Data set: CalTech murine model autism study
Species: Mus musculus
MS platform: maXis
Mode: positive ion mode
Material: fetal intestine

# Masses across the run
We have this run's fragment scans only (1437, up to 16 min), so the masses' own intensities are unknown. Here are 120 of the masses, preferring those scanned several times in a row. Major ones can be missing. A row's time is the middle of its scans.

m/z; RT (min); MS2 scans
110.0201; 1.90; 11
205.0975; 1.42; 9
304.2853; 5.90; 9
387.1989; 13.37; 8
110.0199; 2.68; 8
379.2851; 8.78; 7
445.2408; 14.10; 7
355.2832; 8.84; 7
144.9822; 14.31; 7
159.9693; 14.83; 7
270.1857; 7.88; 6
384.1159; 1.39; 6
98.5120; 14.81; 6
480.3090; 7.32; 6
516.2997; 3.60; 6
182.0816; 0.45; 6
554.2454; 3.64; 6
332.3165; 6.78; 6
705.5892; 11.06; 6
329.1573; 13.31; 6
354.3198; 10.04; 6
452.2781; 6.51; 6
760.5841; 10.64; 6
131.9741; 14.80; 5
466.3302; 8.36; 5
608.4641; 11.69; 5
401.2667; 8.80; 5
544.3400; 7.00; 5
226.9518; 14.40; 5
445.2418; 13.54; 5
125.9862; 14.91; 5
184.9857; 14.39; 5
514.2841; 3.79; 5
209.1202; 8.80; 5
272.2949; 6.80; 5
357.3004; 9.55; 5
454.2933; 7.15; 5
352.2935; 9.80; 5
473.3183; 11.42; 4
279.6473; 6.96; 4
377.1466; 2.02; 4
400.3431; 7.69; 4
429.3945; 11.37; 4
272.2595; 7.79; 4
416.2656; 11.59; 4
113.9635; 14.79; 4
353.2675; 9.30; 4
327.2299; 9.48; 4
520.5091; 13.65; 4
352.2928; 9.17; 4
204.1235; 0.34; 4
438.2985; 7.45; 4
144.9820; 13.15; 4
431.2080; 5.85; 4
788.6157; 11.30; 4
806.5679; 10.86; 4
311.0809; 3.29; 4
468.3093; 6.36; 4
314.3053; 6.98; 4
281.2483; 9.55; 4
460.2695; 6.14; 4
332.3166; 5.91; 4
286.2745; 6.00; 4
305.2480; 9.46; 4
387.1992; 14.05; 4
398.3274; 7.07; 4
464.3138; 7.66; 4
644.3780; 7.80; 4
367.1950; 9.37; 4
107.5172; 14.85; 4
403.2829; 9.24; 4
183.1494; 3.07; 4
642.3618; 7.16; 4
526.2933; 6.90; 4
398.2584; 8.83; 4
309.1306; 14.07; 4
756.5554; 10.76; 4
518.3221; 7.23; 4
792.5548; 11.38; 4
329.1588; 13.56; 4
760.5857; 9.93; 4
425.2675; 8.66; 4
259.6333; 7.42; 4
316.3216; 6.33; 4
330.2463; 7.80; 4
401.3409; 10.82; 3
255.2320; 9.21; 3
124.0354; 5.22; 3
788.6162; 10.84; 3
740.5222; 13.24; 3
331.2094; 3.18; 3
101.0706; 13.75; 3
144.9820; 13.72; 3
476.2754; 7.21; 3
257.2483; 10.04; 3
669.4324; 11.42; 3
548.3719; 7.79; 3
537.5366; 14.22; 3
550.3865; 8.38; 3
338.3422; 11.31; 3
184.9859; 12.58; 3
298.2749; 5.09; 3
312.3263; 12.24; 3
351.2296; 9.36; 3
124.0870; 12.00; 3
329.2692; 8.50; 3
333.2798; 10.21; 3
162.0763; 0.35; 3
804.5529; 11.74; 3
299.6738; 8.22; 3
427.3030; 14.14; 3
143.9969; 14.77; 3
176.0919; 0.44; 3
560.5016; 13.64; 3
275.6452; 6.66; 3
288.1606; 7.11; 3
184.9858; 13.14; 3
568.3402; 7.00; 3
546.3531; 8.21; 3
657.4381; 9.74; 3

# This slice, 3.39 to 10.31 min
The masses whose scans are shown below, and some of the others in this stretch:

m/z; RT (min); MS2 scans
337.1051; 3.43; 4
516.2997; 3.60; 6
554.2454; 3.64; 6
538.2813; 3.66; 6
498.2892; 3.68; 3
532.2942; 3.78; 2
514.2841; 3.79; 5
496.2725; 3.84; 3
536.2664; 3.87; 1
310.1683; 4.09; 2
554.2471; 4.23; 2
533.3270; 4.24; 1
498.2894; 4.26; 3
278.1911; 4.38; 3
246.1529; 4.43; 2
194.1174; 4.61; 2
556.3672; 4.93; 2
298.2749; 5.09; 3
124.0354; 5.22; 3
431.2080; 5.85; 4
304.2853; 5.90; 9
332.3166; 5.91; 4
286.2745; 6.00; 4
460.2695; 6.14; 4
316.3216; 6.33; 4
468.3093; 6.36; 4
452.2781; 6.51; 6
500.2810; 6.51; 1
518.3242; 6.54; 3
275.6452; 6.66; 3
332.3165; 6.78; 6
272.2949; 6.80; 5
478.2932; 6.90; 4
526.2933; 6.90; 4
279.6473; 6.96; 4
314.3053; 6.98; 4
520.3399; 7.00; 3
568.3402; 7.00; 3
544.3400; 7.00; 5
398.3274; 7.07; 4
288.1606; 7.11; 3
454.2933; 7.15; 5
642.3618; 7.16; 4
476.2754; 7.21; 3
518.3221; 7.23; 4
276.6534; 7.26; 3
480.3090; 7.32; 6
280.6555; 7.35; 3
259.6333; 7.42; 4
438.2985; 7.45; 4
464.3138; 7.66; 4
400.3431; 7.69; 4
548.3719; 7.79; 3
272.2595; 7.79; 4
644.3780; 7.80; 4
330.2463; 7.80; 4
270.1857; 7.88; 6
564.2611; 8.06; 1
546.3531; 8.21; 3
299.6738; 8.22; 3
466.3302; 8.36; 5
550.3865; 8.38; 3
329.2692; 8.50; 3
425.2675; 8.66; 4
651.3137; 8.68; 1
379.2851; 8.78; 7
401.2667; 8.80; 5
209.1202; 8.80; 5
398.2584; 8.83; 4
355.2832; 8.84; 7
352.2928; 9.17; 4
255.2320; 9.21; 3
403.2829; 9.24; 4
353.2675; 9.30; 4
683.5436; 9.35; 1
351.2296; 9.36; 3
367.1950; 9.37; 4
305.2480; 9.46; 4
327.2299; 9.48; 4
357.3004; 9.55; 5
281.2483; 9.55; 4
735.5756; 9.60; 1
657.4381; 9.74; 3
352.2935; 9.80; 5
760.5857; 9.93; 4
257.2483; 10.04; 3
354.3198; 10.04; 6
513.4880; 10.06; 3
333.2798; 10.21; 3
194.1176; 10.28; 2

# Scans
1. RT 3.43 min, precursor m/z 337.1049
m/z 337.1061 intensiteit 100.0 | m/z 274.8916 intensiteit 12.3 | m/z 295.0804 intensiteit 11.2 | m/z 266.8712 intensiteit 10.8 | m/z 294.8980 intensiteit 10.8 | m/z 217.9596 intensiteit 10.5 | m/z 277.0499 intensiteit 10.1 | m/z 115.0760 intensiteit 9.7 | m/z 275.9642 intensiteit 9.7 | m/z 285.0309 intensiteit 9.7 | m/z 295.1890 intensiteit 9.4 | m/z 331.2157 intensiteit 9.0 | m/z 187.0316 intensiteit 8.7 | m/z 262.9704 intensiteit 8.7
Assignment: Best ion formula, uncertain: C18H18NaO5+. Another ion of the same compound would help confirm this.

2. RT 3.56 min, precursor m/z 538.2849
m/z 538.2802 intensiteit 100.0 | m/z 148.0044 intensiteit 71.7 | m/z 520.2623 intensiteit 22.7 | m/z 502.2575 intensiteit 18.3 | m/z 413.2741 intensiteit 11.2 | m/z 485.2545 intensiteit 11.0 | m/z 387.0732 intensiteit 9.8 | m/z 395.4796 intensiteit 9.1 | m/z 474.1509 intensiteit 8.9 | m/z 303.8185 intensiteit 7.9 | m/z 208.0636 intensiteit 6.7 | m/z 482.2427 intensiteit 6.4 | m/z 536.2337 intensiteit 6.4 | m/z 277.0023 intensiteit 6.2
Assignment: Ion formula C26H45NNaO7S+; adduct and structure open. This scan alone may not settle the call. Estimated probability 0.97.
Peaks: 148.0044 C2H7NNaO3S+; 208.0636 C7H14NO4S+; 538.2802 C26H45NNaO7S+ (precursor)

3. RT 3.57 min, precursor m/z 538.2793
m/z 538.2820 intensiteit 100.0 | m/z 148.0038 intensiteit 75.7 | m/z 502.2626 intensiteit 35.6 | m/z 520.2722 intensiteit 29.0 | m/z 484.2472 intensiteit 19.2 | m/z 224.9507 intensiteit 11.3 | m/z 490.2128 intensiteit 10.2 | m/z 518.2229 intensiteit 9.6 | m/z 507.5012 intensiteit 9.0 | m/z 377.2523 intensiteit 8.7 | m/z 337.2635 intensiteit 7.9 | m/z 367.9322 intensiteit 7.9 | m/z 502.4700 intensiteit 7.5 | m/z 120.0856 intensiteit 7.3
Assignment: Ion formula C26H45NNaO7S+; adduct and structure open. Estimated probability 0.99.
Peaks: 520.2722 C26H43NNaO6S+; 538.2820 C26H45NNaO7S+ (precursor)

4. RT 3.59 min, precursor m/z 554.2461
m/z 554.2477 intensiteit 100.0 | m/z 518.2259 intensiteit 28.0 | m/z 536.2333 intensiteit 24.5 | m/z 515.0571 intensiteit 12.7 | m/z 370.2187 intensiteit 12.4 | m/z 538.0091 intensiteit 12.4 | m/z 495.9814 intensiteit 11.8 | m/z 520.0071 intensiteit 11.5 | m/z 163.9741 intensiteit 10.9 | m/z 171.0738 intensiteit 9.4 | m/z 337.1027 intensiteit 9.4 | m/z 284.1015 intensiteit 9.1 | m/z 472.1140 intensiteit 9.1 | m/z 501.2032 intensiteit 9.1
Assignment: Neutral losses: H2O to 536.2333, 2 H2O to 518.2259.

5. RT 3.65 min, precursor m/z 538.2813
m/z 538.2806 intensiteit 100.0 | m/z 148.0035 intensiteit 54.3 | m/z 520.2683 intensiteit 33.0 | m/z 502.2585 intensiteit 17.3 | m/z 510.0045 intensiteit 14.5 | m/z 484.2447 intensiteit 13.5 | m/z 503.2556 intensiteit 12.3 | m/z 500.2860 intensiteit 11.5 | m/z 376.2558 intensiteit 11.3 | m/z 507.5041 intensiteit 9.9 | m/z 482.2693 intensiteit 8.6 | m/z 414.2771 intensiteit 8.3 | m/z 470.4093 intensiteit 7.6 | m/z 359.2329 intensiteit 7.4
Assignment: Tentatively Taurocholic acid, CC(CCC(=O)NCCS(=O)(=O)O)C1CCC2C3C(O)CC4CC(O)CCC4(C)C3CC(O)C12C or a related isomer (C26H45NO7S, [M+Na]+). Estimated probability 0.58.
Peaks: 414.2771 C24H41NNaOS+; 520.2683 C26H43NNaO6S+; 538.2806 C26H45NNaO7S+ (precursor)

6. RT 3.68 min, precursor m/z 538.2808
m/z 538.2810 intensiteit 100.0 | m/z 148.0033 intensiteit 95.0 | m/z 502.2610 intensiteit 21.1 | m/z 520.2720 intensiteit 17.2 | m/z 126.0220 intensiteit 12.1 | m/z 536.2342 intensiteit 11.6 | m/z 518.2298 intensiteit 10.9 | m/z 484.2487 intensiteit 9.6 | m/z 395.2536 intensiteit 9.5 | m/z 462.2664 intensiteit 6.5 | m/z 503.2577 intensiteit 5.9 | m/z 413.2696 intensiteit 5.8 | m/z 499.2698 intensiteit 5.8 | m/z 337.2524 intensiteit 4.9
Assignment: Likely formula C26H45NO7S ([M+Na]+, ion C26H45NNaO7S+). Estimated probability 0.94.
Peaks: 126.0220 C2H8NO3S+; 520.2720 C26H43NNaO6S+; 538.2810 C26H45NNaO7S+ (precursor)
Ranked candidates for C26H45NO7S [M+Na]+: 18% taurohyocholic acid, CC(CCC(=O)NCCS(=O)(=O)O)C1CCC2C3C(O)C(O)C4CC(O)CCC4(C)C3CCC12C; 5% CC(CCC(=O)NCCS(=O)(=O)O)C1CCC2C3C(O)CC4CC(O)CCC4(C)C3(O)CCC12C; 3% Taurocholic acid, CC(CCC(=O)NCCS(=O)(=O)O)C1CCC2C3C(O)CC4CC(O)CCC4(C)C3CC(O)C12C; 74% other

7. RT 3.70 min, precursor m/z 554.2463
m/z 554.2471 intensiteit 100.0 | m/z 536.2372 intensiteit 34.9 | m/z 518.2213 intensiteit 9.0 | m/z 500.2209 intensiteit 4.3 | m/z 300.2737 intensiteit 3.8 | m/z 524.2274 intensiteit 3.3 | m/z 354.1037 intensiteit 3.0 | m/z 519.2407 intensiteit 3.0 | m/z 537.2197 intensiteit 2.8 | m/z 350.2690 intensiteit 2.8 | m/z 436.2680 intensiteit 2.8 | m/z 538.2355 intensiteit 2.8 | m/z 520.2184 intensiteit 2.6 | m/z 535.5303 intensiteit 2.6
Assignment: Neutral losses: H2O to 536.2372, 2 H2O to 518.2213. Candidate ion formulas, none certain: C27H37N3NaO8+ 0.54. Top candidate: [M+Na]+ of C27H37N3O8. Assuming C27H37N3NaO8+: assigned ions: 537.2197 C27H34N2NaO8+, 536.2372 C27H35N3NaO7+, 500.2209 C25H35NNaO8+, 354.1037 C16H17N3NaO5+.

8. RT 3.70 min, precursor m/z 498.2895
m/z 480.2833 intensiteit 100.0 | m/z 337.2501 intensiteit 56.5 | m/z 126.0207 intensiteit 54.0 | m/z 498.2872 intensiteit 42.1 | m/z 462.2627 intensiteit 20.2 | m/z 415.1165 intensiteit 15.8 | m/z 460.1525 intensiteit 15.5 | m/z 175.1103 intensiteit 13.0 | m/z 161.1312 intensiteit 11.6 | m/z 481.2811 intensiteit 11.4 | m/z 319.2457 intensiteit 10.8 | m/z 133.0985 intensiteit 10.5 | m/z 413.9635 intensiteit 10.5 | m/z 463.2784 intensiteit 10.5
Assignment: Ion formula C26H44NO6S+; adduct and structure open. Estimated probability 0.98.
Peaks: 126.0207 C2H8NO3S+; 161.1312 C12H17+; 175.1103 C12H15O+; 337.2501 C24H33O+; 462.2627 C26H40NO4S+; 498.2872 C26H44NO6S+ (precursor)

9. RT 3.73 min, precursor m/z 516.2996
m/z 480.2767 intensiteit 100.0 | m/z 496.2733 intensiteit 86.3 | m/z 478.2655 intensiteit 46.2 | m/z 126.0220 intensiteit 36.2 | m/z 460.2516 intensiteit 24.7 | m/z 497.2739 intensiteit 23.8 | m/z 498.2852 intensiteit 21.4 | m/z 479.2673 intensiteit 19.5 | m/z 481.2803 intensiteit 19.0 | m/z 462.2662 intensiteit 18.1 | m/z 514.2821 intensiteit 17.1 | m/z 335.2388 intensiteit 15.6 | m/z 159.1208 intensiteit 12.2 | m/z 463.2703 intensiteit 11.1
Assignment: Elutes with scan 5, and together they fit one molecule, C26H45NO7S, as [M+Na]+ there and [M+H]+ here. Going by this scan only: [M+H]+ of C26H45NO7S; probably taurohyocholic acid, CC(CCC(=O)NCCS(=O)(=O)O)C1CCC2C3C(O)C(O)C4CC(O)CCC4(C)C3CCC12C or a near isomer. Estimated probability 0.77.
Peaks: 126.0220 C2H8NO3S+; 159.1208 C9H19S+; 462.2662 C26H40NO4S+; 463.2703 C23H43O7S+; 480.2767 C26H42NO5S+; 498.2852 C26H44NO6S+
Ranked candidates for C26H45NO7S [M+H]+: 12% taurohyocholic acid, CC(CCC(=O)NCCS(=O)(=O)O)C1CCC2C3C(O)C(O)C4CC(O)CCC4(C)C3CCC12C; 5% CC(CCC(=O)NCCS(=O)(=O)O)C1CCC2C3CC(O)C4CC(O)CCC4(C)C3CC(O)C12C; 3% CC(CCC(=O)NCCS(=O)(=O)O)C1CCC2C3(O)CCC4CC(O)CCC4(C)C3CC(O)C12C; 80% other

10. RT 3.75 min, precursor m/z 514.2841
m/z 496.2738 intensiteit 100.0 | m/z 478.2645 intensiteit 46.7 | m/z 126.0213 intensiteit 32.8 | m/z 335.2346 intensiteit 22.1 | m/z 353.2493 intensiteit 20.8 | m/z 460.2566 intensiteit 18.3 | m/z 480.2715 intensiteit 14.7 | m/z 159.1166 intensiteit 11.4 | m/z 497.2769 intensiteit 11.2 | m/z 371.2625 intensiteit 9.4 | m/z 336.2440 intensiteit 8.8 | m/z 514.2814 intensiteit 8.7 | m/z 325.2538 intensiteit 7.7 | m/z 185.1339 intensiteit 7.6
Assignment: Likely formula C26H43NO7S ([M+H]+, ion C26H44NO7S+). Estimated probability 0.84.
Peaks: 126.0213 C2H8NO3S+; 159.1166 C12H15+; 335.2346 C24H31O+; 371.2625 C21H39O3S+; 478.2645 C26H40NO5S+; 496.2738 C26H42NO6S+; 514.2814 C26H44NO7S+ (precursor)
Ranked candidates for C26H43NO7S [M+H]+: 11% CC(CCC(=O)NCCS(=O)(=O)O)C1CCC2C3C(=O)C(O)C4CC(O)CCC4(C)C3CCC12C (in silico); 9% 7-oxo-taurodeoxycholate, CC(CCC(=O)NCCS(=O)(=O)O)C1CCC2C3C(=O)CC4CC(O)CCC4(C)C3CC(O)C12C; 80% other

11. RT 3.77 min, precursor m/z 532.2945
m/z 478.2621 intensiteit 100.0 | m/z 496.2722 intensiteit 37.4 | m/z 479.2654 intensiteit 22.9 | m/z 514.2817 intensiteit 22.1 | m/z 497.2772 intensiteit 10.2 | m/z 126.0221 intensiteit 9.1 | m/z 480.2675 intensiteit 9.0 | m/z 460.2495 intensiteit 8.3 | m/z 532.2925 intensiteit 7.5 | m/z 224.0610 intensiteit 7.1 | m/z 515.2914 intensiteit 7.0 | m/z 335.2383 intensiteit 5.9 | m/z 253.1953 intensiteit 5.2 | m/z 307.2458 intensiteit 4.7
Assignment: Tentatively CC(CC(O)C(=O)NCCS(=O)(=O)O)C1CCC2C3C(O)CC4CC(O)CCC4(C)C3CC(O)C12C or a related isomer (C26H45NO8S, [M+H]+). Estimated probability 0.51.
Peaks: 126.0221 C2H8NO3S+; 253.1953 C19H25+; 460.2495 C26H38NO4S+; 478.2621 C26H40NO5S+; 496.2722 C26H42NO6S+; 514.2817 C26H44NO7S+; 532.2925 C26H46NO8S+ (precursor)
Ranked candidates for C26H45NO8S [M+H]+: 16% CC(CC(O)C(=O)NCCS(=O)(=O)O)C1CCC2C3C(O)CC4CC(O)CCC4(C)C3CC(O)C12C; 3% CC(CC(O)C(=O)NCCS(=O)(=O)O)C1CC(O)C2C3C(O)CC4CC(O)CCC4(C)C3CCC12C; 81% other

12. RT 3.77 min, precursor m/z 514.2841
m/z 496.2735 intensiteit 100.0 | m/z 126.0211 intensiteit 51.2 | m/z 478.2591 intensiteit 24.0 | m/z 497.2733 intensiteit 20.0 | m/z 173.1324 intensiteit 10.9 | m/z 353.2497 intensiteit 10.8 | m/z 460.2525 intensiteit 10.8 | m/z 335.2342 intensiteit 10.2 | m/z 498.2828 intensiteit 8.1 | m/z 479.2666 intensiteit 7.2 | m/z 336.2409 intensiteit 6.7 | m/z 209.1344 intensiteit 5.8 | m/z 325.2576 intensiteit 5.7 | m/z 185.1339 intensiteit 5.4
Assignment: Comes out with scan 11, and the two masses fit one molecule, C26H45NO8S, as [M+H]+ there and [M+H-H2O]+ here. So this ion is probably C26H44NO7S+.
Peaks: 126.0211 C2H8NO3S+; 173.1324 C13H17+; 209.1344 C13H21S+; 325.2576 C20H37OS+; 335.2342 C24H31O+; 460.2525 C26H38NO4S+; 478.2591 C26H40NO5S+; 496.2735 C26H42NO6S+
Ranked candidates for C26H43NO7S [M+H]+: 11% CC(CCC(=O)NCCS(=O)(=O)O)C1CCC2C3C(=O)C(O)C4CC(O)CCC4(C)C3CCC12C (in silico); 9% 7-oxo-taurodeoxycholate, CC(CCC(=O)NCCS(=O)(=O)O)C1CCC2C3C(=O)CC4CC(O)CCC4(C)C3CC(O)C12C; 80% other

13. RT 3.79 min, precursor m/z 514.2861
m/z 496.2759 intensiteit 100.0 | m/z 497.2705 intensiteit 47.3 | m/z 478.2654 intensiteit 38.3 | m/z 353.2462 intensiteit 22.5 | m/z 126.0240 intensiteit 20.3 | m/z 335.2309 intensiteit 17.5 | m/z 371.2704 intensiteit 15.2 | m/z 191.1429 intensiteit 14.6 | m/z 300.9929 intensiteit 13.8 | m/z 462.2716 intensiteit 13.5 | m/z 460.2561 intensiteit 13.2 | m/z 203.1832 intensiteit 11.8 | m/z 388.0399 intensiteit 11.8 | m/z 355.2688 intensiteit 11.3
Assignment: Comes out with scan 11, and together they fit one molecule, C26H45NO8S, as [M+H]+ there and [M+H-H2O]+ here. So this ion is probably C26H44NO7S+.
Peaks: 191.1429 C13H19O+; 203.1832 C12H27S+; 353.2462 C24H33O2+; 355.2688 C21H39O2S+; 496.2759 C26H42NO6S+
Ranked candidates for C26H43NO7S [M+H]+: 10% CC(CCC(=O)NCCS(=O)(=O)O)C1CCC2C3C(=O)C(O)C4CC(O)CCC4(C)C3CCC12C (in silico); 8% 7-oxo-taurodeoxycholate, CC(CCC(=O)NCCS(=O)(=O)O)C1CCC2C3C(=O)CC4CC(O)CCC4(C)C3CC(O)C12C; 82% other

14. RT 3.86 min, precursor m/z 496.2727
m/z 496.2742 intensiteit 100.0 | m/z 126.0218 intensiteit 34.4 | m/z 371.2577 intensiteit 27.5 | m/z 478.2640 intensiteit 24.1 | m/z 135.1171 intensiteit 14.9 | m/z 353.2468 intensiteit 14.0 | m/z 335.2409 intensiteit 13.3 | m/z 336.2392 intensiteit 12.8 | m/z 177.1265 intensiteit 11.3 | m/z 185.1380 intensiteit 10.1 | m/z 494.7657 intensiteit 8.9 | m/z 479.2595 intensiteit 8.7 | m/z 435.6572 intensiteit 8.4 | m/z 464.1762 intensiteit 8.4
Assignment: Best ion formula, uncertain: C26H42NO6S+. Estimated probability 0.86.
Peaks: 126.0218 C2H8NO3S+; 135.1171 C10H15+; 177.1265 C12H17O+; 336.2392 C16H34NO6+; 353.2468 C24H33O2+; 478.2640 C26H40NO5S+; 496.2742 C26H42NO6S+ (precursor)

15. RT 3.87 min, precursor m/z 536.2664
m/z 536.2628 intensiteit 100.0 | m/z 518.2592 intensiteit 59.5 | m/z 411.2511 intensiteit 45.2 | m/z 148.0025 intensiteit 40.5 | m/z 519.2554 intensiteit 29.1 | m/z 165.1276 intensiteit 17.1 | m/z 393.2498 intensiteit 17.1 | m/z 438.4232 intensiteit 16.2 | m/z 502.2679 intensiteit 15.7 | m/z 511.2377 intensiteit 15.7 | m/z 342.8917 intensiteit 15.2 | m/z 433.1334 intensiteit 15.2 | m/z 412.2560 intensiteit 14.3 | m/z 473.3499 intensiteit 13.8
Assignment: Appears at about the same time as scan 10, and together they fit one molecule, C26H43NO7S, as [M+H]+ there and [M+Na]+ here. So this ion is probably C26H43NNaO7S+.

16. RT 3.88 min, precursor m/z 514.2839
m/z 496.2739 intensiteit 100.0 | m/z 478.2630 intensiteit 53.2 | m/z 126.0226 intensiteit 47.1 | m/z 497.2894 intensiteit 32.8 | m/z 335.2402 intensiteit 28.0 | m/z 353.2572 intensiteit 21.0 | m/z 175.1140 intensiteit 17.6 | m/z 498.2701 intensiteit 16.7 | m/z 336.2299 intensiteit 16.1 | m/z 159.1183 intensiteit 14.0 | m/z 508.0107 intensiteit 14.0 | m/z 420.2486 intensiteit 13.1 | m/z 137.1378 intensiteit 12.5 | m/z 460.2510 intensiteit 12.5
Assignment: Comes out with scan 11, and together they fit one molecule, C26H45NO8S, as [M+H]+ there and [M+H-H2O]+ here. The ion is then C26H44NO7S+.
Peaks: 126.0226 C2H8NO3S+; 175.1140 C9H19OS+; 336.2299 C23H30NO+; 460.2510 C26H38NO4S+; 478.2630 C26H40NO5S+; 496.2739 C26H42NO6S+
Ranked candidates for C26H43NO7S [M+H]+: 14% 7-oxo-taurodeoxycholate, CC(CCC(=O)NCCS(=O)(=O)O)C1CCC2C3C(=O)CC4CC(O)CCC4(C)C3CC(O)C12C; 4% CC(CCC(=O)C(CN)S(=O)(=O)O)C1CCC2C3C(=O)CC4CC(O)CCC4(C)C3CC(O)C12C; 82% other

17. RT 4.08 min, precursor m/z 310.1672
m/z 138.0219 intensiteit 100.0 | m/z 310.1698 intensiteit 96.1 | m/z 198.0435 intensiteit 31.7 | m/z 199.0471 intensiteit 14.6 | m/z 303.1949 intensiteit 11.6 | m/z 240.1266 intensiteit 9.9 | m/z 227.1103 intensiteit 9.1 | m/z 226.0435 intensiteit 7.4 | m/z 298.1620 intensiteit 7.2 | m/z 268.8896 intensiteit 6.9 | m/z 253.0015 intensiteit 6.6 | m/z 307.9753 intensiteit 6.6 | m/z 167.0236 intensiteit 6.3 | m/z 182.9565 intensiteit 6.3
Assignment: Candidate ion formulas, none certain: C13H28NO5S+ 0.14.

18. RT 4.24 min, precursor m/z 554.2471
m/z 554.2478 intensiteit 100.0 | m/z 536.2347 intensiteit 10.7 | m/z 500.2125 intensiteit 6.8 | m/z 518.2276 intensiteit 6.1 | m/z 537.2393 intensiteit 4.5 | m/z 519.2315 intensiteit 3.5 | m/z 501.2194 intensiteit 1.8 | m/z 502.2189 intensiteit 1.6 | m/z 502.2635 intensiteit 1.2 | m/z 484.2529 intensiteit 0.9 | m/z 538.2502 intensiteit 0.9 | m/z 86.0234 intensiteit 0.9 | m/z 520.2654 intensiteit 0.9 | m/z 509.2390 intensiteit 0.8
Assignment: Neutral losses: H2O to 536.2347, 2 H2O to 518.2276, 3 H2O to 500.2125. Candidate ion formulas, none certain: C27H37N3NaO8+ 0.55; C27H35F3N3O6+ 0.17. Top candidate: [M+Na]+ of C27H37N3O8. Assuming C27H37N3NaO8+: fragment formulas: 536.2347 C27H35N3NaO7+, 86.0234 C3H4NO2+.

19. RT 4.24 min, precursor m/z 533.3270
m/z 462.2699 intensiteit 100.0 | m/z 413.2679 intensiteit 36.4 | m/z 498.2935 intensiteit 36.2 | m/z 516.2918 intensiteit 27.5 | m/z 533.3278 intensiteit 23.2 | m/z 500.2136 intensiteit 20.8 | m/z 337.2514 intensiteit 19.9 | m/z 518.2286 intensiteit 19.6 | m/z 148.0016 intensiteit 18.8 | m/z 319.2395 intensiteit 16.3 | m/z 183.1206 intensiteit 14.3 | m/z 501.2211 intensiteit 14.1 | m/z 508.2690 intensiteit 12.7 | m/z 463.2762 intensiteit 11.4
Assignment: Tentatively Taurocholic acid, CC(CCC(=O)NCCS(=O)(=O)O)C1CCC2C3C(O)CC4CC(O)CCC4(C)C3CC(O)C12C or a related isomer (C26H45NO7S, [M+NH4]+). Estimated probability 0.58. Likely class: Steroids and steroid derivatives.
Peaks: 183.1206 C11H19S+; 462.2699 C26H40NO4S+; 533.3278 C26H49N2O7S+ (precursor)
Ranked candidates for C26H45NO7S [M+NH4]+: 10% CC(CCC(=O)NCCS(=O)(=O)O)C1CCC2C3CC(O)C4CC(O)CCC4(C)C3CC(O)C12C; 10% Taurocholic acid, CC(CCC(=O)NCCS(=O)(=O)O)C1CCC2C3C(O)CC4CC(O)CCC4(C)C3CC(O)C12C; 3% taurohyocholic acid, CC(CCC(=O)NCCS(=O)(=O)O)C1CCC2C3C(O)C(O)C4CC(O)CCC4(C)C3CCC12C; 77% other

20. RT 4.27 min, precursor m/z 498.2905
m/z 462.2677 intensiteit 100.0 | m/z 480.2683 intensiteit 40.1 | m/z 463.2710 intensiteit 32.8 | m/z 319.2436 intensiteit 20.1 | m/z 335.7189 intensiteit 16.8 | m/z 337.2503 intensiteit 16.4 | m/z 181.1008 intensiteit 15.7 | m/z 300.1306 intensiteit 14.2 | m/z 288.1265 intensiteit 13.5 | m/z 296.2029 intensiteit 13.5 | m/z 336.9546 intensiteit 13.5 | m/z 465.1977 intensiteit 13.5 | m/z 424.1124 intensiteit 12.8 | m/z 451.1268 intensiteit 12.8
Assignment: Appears at about the same time as scan 19, and the two masses fit one molecule, C26H45NO7S, as [M+NH4]+ there and [M+H-H2O]+ here. So this ion is probably C26H44NO6S+.

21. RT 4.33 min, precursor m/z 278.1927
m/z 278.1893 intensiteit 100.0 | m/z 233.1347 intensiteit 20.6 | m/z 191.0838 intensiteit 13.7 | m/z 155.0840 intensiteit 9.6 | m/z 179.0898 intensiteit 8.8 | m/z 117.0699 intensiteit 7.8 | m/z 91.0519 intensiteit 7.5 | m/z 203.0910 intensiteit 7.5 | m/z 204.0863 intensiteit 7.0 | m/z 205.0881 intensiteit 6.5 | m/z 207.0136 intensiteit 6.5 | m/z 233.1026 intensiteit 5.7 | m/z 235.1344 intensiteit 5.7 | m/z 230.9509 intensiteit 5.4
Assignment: Ion formula C20H24N+; adduct and structure open. This scan alone may not settle the call.

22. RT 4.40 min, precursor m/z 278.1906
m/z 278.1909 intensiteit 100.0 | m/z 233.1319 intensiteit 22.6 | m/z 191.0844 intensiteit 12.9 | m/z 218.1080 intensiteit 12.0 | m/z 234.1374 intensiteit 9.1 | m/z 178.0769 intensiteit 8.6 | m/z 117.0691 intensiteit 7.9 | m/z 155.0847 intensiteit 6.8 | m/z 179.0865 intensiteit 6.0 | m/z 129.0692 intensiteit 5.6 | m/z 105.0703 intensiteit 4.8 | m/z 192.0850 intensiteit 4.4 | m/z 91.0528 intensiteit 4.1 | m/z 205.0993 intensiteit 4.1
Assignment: Ion formula C20H24N+; adduct and structure open. Estimated probability 1.00.
Peaks: 91.0528 C7H7+; 105.0703 C8H9+; 117.0691 C9H9+; 129.0692 C10H9+; 155.0847 C12H11+; 179.0865 C14H11+; 191.0844 C15H11+; 205.0993 C16H13+; 233.1319 C18H17+; 278.1909 C20H24N+ (precursor)

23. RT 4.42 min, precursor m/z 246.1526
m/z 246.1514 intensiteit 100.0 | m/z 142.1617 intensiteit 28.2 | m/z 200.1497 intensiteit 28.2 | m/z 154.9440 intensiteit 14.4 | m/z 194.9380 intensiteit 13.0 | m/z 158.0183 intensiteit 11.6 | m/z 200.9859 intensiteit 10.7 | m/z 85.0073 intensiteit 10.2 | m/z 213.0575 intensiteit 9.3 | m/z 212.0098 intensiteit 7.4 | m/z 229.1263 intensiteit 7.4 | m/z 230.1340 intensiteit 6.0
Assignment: Ion formula C12H24NO2S+; adduct and structure open. This scan alone may not settle the call.

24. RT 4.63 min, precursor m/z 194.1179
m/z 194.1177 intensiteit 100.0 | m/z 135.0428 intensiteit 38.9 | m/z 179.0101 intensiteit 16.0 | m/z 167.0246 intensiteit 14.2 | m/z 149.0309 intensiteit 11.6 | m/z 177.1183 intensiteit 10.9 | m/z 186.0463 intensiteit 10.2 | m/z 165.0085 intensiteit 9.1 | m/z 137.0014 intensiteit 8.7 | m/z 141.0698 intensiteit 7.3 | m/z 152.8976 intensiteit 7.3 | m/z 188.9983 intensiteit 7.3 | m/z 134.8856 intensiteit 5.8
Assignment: Best ion formula, uncertain: C11H16NO2+.

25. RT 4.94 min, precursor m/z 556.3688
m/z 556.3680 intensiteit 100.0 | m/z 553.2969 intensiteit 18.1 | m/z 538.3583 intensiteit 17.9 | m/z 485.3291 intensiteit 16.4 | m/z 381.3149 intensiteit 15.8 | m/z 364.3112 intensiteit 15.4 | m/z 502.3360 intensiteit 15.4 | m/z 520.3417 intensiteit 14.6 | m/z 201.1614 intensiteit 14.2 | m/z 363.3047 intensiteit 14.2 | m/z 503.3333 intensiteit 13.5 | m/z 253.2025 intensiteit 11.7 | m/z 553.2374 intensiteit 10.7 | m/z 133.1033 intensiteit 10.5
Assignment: Best ion formula, uncertain: C30H54NO6S+. This scan alone may not settle the call. Estimated probability 0.73.
Peaks: 133.1033 C7H17S+; 485.3291 C27H49O5S+; 502.3360 C30H48NO3S+; 520.3417 C30H50NO4S+; 538.3583 C30H52NO5S+; 556.3680 C30H54NO6S+ (precursor)

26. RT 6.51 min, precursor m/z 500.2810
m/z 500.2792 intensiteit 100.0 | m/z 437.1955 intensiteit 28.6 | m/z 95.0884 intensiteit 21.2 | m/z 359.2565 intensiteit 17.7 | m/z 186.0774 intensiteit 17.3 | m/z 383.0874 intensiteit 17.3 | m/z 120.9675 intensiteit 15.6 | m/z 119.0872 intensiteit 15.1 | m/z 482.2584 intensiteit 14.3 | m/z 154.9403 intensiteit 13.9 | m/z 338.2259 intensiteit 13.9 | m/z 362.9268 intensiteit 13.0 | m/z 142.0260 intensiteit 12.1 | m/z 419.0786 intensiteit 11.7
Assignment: Best ion formula, uncertain: C25H43NO7P+. This scan alone may not settle the call.

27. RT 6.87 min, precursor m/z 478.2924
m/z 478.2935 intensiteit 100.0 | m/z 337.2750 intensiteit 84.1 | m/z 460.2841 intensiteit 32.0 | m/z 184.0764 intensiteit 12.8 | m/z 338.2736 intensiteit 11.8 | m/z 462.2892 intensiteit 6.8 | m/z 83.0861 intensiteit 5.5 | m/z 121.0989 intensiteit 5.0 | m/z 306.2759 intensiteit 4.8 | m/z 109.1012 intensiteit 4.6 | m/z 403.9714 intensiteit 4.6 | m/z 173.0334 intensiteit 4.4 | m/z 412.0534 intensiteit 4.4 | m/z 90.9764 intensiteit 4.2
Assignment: Ion formula C23H45NO7P+; adduct and structure open. Estimated probability 0.98.
Peaks: 83.0861 C6H11+; 109.1012 C8H13+; 184.0764 C12H10NO+; 306.2759 C20H36NO+; 337.2750 C21H37O3+; 460.2841 C23H43NO6P+; 478.2935 C23H45NO7P+ (precursor)

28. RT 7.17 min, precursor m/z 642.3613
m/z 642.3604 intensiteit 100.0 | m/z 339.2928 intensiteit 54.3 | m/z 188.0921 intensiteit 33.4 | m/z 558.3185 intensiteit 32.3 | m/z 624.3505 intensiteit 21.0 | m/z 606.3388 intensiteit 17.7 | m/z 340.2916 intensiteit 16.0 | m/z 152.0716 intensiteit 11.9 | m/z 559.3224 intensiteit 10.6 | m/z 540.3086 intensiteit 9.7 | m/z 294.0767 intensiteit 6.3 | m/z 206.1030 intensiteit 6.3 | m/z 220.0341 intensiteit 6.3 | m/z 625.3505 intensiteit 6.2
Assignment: Level 4: C33H45F2N7O4 | [M+H]+.
Peaks: 220.0341 C9H6N3O4+; 606.3388 C33H42F2N7O2+; 624.3505 C33H44F2N7O3+; 642.3604 C33H46F2N7O4+ (precursor)

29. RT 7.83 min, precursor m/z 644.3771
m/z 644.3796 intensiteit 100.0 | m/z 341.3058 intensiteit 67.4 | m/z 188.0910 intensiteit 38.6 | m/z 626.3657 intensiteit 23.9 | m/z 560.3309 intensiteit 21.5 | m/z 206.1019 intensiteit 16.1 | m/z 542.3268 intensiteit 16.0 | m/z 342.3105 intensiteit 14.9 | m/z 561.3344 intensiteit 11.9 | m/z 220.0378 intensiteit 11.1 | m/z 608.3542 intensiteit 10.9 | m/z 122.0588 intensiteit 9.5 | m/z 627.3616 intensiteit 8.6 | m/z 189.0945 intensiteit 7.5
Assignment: Likely formula C29H58NO12P ([M+H]+, ion C29H59NO12P+). Estimated probability 0.91.
Peaks: 122.0588 C7H8NO+; 188.0910 C8H14NO4+; 206.1019 C8H16NO5+; 341.3058 C21H41O3+; 561.3344 C25H54O11P+; 608.3542 C29H55NO10P+; 626.3657 C29H57NO11P+; 644.3796 C29H59NO12P+ (precursor)
Ranked candidates for C29H58NO12P [M+H]+: 32% CCCCCCCCCCCCCCCCCC(=O)OCC(O)COP(=O)(O)OCCNCC1(O)OCC(O)C(O)C1O; 17% CCCCCCCCCCCCCCCCCC(=O)OC(CO)COP(=O)(O)OCCNCC1(O)OCC(O)C(O)C1O; 51% other

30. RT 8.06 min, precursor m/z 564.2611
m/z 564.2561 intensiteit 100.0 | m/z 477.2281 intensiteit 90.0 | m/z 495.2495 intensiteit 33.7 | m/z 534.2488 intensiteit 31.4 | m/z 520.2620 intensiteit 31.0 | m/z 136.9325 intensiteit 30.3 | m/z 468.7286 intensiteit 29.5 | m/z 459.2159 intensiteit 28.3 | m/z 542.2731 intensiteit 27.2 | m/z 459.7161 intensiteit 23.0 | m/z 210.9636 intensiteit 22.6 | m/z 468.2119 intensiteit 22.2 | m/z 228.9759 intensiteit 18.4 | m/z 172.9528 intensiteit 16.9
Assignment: Best ion formula, uncertain: C33H34N5O4+.

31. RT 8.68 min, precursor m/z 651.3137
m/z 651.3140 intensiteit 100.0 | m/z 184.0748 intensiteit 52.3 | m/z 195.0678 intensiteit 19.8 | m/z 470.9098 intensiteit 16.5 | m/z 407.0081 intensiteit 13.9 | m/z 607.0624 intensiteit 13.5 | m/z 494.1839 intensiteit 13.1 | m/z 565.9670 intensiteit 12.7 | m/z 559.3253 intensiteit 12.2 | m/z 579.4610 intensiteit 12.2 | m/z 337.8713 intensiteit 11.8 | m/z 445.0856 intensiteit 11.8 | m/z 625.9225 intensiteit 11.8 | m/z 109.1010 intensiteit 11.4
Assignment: Fragments with one fitting formula: 109.1010 C8H13+.

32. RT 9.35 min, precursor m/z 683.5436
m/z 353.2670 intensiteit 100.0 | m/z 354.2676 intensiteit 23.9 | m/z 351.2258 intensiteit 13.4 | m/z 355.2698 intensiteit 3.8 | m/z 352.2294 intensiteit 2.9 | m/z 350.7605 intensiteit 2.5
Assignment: Ion formula C38H76NaO8+; adduct and structure open. Estimated probability 0.95.

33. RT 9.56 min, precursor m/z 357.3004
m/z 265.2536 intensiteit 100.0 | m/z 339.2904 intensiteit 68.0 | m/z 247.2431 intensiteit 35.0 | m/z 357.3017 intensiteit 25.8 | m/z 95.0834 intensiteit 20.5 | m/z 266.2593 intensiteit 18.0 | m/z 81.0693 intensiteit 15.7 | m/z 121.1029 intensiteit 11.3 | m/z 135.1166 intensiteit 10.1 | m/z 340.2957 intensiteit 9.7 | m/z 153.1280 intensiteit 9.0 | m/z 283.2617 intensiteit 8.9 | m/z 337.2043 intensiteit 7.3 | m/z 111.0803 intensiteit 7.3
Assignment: C21H40O4, [M+H]+: MG 18:1 or an isomer (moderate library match).
Peaks: 81.0693 C6H9+; 111.0803 C7H11O+; 135.1166 C10H15+; 153.1280 C10H17O+; 247.2431 C18H31+; 265.2536 C18H33O+; 283.2617 C18H35O2+; 339.2904 C21H39O3+; 357.3017 C21H41O4+ (precursor)

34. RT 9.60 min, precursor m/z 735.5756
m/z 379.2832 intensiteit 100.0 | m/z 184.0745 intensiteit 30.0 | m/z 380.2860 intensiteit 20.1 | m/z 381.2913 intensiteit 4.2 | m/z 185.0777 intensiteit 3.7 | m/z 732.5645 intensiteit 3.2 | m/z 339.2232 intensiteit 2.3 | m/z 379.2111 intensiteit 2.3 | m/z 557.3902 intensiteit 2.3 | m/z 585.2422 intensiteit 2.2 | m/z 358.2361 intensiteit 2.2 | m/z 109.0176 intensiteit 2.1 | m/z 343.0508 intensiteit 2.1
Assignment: Comes out with scan 33, and together they fit one molecule, C21H40O4, as [M+H]+ there and [2M+Na]+ here. So this ion is probably C42H80NaO8+.

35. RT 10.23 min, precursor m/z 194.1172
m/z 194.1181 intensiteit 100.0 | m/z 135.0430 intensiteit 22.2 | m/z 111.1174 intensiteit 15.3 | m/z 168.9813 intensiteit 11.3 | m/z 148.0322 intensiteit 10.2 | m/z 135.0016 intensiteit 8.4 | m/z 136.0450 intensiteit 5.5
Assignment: Ion formula C11H16NO2+; adduct and structure open. Estimated probability 0.91.
Peaks: 111.1174 C8H15+; 135.0430 C8H7O2+; 194.1181 C11H16NO2+ (precursor)

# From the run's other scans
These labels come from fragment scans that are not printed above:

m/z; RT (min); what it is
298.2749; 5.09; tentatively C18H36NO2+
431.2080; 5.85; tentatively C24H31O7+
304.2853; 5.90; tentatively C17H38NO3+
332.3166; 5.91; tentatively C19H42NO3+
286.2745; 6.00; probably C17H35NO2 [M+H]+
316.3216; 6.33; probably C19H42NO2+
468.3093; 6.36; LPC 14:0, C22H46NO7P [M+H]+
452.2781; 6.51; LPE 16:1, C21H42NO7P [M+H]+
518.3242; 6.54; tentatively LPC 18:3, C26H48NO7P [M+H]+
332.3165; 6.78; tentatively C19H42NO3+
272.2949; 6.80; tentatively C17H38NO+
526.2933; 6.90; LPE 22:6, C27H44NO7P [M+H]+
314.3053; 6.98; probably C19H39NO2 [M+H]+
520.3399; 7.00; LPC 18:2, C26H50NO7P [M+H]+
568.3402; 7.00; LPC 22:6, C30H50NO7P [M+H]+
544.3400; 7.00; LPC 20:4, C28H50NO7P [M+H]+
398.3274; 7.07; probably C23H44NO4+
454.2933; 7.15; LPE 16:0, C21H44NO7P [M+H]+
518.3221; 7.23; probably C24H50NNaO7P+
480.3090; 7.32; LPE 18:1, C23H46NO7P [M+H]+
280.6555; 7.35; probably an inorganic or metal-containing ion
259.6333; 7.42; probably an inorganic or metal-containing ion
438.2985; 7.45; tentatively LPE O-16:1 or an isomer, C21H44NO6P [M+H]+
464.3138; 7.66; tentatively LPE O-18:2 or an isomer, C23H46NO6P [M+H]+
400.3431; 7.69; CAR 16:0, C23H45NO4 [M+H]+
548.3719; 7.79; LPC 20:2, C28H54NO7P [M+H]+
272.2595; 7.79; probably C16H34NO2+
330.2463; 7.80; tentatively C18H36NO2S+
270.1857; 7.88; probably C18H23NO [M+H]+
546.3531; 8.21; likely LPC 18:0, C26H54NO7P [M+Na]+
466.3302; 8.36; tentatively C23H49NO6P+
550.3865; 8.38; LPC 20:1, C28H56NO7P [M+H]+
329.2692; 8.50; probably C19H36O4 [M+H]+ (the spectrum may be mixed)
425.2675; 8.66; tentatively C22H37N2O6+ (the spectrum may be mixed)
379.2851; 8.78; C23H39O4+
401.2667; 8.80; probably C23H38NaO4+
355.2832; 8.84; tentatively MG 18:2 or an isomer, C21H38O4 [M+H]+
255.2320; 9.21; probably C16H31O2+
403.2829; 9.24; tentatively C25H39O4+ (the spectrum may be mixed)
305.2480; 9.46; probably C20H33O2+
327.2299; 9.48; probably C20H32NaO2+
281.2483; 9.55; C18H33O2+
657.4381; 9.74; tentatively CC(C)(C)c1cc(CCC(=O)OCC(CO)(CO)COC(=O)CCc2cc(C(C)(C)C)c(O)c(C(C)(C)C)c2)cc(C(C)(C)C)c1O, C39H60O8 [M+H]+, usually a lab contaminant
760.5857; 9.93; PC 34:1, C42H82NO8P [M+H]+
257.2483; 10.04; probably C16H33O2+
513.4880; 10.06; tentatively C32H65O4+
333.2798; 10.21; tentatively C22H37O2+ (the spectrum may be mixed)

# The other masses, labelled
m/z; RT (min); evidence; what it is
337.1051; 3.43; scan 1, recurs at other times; tentatively C18H18NaO5+ (perhaps background, or a peak's tail)
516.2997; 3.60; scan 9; likely taurohyocholic acid or an isomer, C26H45NO7S [M+H]+
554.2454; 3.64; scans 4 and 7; no label
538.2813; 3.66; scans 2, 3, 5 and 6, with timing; tentatively Taurocholic acid or an isomer, C26H45NO7S [M+Na]+, though it may just be [M+Na]+ of the molecule that gives 516.2997 (likely taurohyocholic acid or an isomer)
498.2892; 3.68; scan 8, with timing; probably [M+H-H2O]+ of the molecule that gives 516.2997 (likely taurohyocholic acid or an isomer)
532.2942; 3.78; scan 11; tentatively CC(CC(O)C(=O)NCCS(=O)(=O)O)C1CCC2C3C(O)CC4CC(O)CCC4(C)C3CC(O)C12C or an isomer, C26H45NO8S [M+H]+
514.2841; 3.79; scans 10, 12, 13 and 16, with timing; probably [M+H-H2O]+ of the molecule that gives 532.2942 (C26H45NO8S)
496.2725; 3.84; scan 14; tentatively C26H42NO6S+
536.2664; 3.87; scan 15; probably C26H43NNaO7S+
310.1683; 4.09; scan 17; no label
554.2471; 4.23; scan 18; no label
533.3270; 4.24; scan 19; tentatively Taurocholic acid or an isomer, C26H45NO7S [M+NH4]+
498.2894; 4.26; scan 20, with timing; probably [M+H-H2O]+ of the molecule that gives 533.3270 (tentatively Taurocholic acid or an isomer)
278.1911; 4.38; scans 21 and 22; probably C20H24N+
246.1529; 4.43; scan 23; probably C12H24NO2S+
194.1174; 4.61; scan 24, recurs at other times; tentatively C11H16NO2+ (perhaps background, or a peak's tail)
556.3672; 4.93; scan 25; tentatively C30H54NO6S+
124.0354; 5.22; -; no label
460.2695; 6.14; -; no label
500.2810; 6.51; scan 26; tentatively C25H43NO7P+
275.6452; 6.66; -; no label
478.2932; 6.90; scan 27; C23H45NO7P+
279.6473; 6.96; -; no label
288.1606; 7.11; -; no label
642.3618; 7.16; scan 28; probably C33H45F2N7O4 [M+H]+
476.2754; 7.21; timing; probably [M+Na]+ of the molecule that gives 454.2933 (LPE 16:0)
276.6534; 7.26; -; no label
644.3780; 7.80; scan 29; probably C29H58NO12P [M+H]+
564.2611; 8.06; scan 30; tentatively C33H34N5O4+
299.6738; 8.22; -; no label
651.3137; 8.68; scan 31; no label
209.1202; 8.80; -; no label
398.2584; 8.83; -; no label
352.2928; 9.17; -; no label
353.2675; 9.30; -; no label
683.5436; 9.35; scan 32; C38H76NaO8+
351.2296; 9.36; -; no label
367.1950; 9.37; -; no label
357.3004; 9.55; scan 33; tentatively MG 18:1 or an isomer, C21H40O4 [M+H]+
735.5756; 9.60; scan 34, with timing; probably [2M+Na]+ of the molecule that gives 357.3004 (tentatively MG 18:1 or an isomer)
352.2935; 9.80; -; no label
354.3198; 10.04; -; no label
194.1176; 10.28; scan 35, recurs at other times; C11H16NO2+ (perhaps background, or a peak's tail)

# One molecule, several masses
- At 3.60 min, 2 masses probably come from one molecule, likely taurohyocholic acid or an isomer (C26H45NO7S): 516.2997 [M+H]+ and 498.2892 [M+H-H2O]+.
- At 3.78 min, 2 masses probably come from one molecule, tentatively CC(CC(O)C(=O)NCCS(=O)(=O)O)C1CCC2C3C(O)CC4CC(O)CCC4(C)C3CC(O)C12C or an isomer (C26H45NO8S): 532.2942 [M+H]+ and 514.2841 [M+H-H2O]+.
- At 4.24 min, 2 masses probably come from one molecule, tentatively Taurocholic acid or an isomer (C26H45NO7S): 533.3270 [M+NH4]+ and 498.2894 [M+H-H2O]+.
- At 7.15 min, 2 masses probably come from one molecule, LPE 16:0 (C21H44NO7P): 454.2933 [M+H]+ and 476.2754 [M+Na]+.
- At 9.55 min, 2 masses probably come from one molecule, tentatively MG 18:1 or an isomer (C21H40O4): 357.3004 [M+H]+ and 735.5756 [2M+Na]+.